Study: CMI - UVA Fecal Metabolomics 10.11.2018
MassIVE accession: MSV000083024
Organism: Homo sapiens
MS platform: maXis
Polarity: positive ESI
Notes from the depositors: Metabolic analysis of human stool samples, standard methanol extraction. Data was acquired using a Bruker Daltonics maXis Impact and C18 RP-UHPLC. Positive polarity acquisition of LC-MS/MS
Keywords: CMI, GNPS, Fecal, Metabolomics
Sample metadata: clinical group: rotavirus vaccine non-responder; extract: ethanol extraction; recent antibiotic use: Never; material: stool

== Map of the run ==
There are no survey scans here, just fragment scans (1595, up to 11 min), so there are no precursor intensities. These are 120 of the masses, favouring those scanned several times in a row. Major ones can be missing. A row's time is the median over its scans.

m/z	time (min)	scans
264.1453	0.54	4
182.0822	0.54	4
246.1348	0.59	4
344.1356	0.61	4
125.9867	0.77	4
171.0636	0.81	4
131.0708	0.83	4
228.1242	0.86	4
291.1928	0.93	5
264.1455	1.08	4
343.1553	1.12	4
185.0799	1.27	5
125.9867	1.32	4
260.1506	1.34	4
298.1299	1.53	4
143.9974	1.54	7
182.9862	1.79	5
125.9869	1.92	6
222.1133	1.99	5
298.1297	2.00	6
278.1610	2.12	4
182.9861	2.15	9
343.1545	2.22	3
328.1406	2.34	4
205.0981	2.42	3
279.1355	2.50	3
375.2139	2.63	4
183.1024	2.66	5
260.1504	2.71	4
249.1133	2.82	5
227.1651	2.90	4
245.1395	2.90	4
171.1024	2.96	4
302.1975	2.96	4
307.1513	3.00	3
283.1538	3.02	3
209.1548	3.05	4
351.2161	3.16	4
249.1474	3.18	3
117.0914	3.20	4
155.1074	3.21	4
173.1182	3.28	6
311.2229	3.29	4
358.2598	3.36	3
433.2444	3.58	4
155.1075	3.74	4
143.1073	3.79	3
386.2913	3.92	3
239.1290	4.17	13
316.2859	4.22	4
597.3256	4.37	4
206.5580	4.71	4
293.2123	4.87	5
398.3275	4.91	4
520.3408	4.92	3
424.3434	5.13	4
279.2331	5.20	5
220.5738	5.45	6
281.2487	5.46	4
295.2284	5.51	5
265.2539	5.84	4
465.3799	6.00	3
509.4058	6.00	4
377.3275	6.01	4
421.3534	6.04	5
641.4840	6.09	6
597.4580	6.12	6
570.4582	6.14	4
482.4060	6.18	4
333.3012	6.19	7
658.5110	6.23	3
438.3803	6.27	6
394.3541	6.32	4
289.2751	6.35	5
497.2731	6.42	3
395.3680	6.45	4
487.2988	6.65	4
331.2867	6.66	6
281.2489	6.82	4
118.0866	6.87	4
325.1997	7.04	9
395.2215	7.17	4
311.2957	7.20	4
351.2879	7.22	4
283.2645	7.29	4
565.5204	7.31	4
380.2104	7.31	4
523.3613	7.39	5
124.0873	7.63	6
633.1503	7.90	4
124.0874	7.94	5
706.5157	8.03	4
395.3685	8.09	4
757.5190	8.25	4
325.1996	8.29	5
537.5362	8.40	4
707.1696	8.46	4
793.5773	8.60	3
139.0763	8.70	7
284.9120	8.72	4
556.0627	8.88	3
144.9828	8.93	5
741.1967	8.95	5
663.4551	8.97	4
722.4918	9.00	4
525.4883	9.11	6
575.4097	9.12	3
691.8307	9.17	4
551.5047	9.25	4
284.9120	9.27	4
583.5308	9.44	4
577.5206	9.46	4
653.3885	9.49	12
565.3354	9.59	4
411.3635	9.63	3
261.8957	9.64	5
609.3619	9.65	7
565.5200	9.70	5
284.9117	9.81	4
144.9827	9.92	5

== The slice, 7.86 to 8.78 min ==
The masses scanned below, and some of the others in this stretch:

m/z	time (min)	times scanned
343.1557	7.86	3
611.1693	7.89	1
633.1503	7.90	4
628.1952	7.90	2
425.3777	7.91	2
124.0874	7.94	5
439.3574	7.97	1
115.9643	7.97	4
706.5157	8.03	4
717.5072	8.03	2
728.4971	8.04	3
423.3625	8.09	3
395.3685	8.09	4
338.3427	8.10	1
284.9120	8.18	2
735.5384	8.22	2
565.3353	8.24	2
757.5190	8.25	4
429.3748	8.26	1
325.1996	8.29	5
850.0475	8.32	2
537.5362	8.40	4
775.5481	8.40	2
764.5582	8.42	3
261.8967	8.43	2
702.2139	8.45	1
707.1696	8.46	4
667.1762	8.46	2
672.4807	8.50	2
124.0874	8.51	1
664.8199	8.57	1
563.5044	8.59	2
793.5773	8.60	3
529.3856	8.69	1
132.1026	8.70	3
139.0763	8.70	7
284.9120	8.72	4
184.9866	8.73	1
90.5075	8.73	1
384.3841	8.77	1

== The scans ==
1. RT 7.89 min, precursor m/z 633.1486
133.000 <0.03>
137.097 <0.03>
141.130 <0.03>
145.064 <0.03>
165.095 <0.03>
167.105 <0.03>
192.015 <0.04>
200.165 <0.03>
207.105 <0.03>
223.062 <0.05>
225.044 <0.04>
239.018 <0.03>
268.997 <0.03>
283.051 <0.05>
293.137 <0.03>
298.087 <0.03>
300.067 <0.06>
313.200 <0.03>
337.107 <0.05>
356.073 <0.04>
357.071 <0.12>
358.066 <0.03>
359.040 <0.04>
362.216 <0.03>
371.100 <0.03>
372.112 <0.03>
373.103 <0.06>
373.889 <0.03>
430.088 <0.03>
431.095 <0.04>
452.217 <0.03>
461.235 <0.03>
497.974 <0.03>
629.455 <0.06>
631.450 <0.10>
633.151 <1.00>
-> Best ion formula, uncertain: C33H31Cl2N4O3S+. A better scan would help confirm this. Estimated probability 0.71.
Fragment ions:
  m/z 633.151 C33H31Cl2N4O3S+ (precursor)
  m/z 461.235 C30H29N4O+
  m/z 430.088 C25H18Cl2N3+
  m/z 372.112 C19H19ClN3O3+
  m/z 293.137 C20H21S+
  m/z 268.997 C13H11Cl2S+
  m/z 239.018 C8H13Cl2N2S+
  m/z 223.062 C12H7N4O+
  m/z 207.105 C9H19O3S+
  m/z 200.165 C11H22NO2+
  m/z 167.105 C8H13N3O+•
  m/z 165.095 C7H17O2S+
  m/z 145.064 C10H9O+
  m/z 137.097 C9H13O+

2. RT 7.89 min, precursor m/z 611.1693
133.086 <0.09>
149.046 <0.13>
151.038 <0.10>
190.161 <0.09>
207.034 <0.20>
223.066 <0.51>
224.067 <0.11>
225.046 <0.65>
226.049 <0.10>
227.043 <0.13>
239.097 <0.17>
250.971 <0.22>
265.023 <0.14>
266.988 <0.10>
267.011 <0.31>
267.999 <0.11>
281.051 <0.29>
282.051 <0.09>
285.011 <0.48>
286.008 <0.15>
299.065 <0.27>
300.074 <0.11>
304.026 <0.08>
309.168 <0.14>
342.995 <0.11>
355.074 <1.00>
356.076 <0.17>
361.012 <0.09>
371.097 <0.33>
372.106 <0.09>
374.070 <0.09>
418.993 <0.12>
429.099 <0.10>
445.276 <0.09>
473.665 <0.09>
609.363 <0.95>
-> Small ions: 149.046 C6H5N4O+, 133.086 C6H13O3+.

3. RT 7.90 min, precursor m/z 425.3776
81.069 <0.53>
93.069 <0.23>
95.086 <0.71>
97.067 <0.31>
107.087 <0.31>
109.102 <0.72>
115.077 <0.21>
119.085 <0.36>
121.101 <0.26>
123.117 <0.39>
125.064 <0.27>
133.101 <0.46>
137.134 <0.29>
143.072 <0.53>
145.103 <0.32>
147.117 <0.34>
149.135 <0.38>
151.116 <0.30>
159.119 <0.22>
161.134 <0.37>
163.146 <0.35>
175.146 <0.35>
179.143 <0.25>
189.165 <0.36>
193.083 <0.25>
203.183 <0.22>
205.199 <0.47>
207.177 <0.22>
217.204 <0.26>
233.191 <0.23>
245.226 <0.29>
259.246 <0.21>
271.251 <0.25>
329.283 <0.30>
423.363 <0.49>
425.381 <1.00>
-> Ion formula C30H49O+; adduct and structure open. A better scan would help confirm this.

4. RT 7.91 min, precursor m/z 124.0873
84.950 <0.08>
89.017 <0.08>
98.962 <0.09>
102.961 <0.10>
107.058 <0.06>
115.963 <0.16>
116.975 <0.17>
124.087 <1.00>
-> Best ion formula, uncertain: C6H10N3+. A better scan would help confirm this.

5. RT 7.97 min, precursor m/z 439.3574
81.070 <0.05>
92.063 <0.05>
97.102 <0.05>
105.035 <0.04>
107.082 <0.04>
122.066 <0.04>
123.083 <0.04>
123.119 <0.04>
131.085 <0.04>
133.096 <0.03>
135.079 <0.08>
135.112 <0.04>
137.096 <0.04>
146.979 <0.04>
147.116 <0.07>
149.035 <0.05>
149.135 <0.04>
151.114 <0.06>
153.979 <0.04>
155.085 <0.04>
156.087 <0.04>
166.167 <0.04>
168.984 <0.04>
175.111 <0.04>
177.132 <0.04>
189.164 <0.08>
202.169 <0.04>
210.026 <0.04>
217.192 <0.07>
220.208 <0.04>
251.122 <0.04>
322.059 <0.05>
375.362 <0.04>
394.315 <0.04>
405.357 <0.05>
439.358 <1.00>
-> Ion formula C30H47O2+; adduct and structure open. A better scan would help confirm this.

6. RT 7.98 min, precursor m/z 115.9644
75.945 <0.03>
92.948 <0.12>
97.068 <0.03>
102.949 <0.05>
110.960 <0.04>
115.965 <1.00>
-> Likely inorganic or metal-containing ion. Estimated probability 0.65.

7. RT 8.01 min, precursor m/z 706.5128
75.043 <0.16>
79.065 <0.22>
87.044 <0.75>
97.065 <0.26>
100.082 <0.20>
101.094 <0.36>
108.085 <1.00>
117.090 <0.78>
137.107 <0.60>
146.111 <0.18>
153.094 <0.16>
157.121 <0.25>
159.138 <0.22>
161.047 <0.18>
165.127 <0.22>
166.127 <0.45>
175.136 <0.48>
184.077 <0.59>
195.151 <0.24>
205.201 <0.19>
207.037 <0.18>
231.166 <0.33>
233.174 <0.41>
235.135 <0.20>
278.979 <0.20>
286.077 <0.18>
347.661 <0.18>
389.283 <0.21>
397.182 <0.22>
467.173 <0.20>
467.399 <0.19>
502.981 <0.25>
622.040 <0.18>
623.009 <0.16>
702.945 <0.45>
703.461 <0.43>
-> Small ions: 137.107 C8H13N2+, 97.065 C6H9O+, 87.044 C4H7O2+.

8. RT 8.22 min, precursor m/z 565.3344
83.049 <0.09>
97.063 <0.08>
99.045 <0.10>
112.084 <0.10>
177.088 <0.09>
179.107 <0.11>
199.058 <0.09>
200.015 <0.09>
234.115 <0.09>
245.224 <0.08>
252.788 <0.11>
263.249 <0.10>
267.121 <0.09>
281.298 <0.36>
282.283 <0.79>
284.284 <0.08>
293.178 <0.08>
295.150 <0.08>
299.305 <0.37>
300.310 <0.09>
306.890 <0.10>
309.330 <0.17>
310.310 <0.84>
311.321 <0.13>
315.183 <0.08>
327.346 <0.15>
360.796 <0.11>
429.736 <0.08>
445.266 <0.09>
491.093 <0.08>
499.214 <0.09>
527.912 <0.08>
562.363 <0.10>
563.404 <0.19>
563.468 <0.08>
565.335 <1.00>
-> Small ions: 99.045 C5H7O2+, 83.049 C5H7O+.

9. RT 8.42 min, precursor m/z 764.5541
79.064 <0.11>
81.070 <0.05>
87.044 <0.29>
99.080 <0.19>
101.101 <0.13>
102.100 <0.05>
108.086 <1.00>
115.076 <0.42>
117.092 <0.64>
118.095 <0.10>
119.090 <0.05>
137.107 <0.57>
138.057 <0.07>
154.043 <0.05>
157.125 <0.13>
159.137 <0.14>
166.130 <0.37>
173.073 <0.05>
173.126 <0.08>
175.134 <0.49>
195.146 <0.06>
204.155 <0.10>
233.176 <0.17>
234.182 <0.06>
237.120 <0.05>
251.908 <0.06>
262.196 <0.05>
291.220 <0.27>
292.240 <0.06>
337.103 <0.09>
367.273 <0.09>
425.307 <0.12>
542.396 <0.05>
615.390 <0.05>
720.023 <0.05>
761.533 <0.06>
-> Small ions: 137.107 C8H13N2+, 117.092 C6H13O2+, 115.076 C6H11O2+, 87.044 C4H7O2+.

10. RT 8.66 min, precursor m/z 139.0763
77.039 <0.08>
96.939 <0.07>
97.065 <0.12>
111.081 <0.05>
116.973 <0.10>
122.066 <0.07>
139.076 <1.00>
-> Ion C8H11O2+, likely [M+H]+ of C8H10O2; structure open. A better scan would help confirm this. Estimated probability 0.74.
Fragment ions:
  m/z 139.076 C8H11O2+ (precursor)
  m/z 111.081 C7H11O+ (CO lost)
  m/z 97.065 C6H9O+ (C2H2O lost)
  m/z 77.039 C6H5+ (C2H6O2 lost)
Possible structures for C8H10O2 [M+H]+ (probability):
  3-Acetyl-2,5-dimethylfuran, CC(=O)c1cc(C)oc1C: 0.31
  other: 0.69

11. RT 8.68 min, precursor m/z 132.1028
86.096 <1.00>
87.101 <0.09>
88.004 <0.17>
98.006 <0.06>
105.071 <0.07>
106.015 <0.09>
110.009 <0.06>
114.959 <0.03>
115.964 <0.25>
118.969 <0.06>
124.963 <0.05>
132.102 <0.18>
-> Tentatively Leucine, CC(C)CC(N)C(=O)O or a related isomer (C6H13NO2, [M+H]+). Estimated probability 0.51.
Fragment ions:
  m/z 132.102 C6H14NO2+ (precursor)
  m/z 86.096 C5H12N+ (CH2O2 lost)

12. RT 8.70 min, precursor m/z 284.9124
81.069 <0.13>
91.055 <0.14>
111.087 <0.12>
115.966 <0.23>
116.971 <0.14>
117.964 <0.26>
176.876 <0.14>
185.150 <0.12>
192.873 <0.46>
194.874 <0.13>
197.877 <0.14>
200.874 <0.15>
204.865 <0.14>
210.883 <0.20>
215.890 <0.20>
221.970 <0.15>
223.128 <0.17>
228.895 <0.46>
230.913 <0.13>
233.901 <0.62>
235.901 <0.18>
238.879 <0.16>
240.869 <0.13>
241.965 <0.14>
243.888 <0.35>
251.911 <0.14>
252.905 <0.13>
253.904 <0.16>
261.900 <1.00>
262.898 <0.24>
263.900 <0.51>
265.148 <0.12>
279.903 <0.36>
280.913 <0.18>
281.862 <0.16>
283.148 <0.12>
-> Likely inorganic or metal-containing ion. Estimated probability 0.65.

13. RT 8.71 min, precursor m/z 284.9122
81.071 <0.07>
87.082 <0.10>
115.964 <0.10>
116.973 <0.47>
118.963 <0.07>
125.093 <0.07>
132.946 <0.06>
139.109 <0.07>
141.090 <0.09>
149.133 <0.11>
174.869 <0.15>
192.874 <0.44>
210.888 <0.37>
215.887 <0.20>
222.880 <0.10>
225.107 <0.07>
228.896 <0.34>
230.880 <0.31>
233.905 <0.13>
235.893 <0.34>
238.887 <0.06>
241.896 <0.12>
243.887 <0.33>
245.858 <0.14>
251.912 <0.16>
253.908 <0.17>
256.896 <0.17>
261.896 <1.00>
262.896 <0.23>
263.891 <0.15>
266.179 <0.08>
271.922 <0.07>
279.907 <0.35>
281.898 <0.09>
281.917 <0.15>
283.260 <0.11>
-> Likely inorganic or metal-containing ion. Estimated probability 0.65.

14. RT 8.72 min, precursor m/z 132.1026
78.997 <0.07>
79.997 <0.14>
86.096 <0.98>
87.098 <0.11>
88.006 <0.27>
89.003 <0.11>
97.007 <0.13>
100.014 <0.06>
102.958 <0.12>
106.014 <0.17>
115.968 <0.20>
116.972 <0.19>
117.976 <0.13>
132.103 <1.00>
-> Ion formula C6H14NO2+; adduct and structure open. A better scan would help confirm this.

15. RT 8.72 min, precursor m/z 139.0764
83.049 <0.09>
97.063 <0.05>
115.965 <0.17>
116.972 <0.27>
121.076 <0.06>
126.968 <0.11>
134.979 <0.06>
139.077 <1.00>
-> Best ion formula, uncertain: C8H11O2+. A better scan would help confirm this.

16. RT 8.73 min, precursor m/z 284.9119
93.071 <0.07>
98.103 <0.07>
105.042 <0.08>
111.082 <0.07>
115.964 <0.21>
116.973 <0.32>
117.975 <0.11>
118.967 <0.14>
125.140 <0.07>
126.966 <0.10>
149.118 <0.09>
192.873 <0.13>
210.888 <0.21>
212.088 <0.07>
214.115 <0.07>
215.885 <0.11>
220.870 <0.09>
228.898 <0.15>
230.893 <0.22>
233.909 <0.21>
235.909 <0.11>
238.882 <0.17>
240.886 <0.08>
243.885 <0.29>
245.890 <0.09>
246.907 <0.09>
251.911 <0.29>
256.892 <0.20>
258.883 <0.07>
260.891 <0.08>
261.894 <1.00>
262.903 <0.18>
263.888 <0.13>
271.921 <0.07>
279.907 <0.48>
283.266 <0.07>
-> Likely inorganic or metal-containing ion. Estimated probability 0.65.

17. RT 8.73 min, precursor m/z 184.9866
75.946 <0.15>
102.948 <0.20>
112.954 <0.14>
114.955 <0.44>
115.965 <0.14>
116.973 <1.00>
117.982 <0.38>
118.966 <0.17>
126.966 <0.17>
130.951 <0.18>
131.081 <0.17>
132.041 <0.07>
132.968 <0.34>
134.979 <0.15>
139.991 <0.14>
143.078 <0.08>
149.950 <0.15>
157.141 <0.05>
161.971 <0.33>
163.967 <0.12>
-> Likely inorganic or metal-containing ion. Estimated probability 0.65.

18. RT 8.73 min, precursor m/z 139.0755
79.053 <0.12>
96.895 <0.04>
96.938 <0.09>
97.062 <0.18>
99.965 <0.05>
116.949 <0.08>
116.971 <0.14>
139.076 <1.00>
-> Ion C8H11O2+, likely [M+H]+ of C8H10O2; structure open.

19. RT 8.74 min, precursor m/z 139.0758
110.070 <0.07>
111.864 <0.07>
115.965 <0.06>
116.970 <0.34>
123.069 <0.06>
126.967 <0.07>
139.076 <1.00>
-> Ion C8H11O2+, likely [M+H]+ of C8H10O2; structure open.

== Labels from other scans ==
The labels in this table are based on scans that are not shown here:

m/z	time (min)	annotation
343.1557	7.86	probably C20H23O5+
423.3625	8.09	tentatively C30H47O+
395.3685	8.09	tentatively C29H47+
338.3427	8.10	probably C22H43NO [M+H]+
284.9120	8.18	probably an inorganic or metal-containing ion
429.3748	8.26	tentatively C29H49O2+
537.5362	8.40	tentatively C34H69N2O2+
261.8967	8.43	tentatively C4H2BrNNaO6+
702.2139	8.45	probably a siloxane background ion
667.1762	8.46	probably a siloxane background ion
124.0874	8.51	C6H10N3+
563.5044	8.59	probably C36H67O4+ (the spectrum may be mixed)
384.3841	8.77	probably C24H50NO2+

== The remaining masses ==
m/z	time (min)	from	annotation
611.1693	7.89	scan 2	unassigned
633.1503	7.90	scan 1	tentatively C33H31Cl2N4O3S+
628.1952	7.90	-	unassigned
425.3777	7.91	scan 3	probably C30H49O+
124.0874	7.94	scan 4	tentatively C6H10N3+
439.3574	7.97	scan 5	probably C30H47O2+
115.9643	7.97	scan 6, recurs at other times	probably an inorganic or metal-containing ion (perhaps background, or a peak's tail)
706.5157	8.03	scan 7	unassigned
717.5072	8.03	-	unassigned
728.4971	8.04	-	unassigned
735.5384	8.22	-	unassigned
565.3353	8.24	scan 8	unassigned
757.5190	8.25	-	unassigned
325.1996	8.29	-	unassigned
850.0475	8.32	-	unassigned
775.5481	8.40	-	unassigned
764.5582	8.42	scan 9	unassigned
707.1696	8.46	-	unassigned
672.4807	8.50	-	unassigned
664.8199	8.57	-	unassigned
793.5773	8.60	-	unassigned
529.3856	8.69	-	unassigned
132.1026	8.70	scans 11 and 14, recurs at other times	tentatively Leucine or an isomer, C6H13NO2 [M+H]+ (perhaps background, or a peak's tail)
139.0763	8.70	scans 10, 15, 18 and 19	probably C8H10O2 [M+H]+
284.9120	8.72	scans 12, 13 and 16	probably an inorganic or metal-containing ion
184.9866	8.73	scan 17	probably an inorganic or metal-containing ion
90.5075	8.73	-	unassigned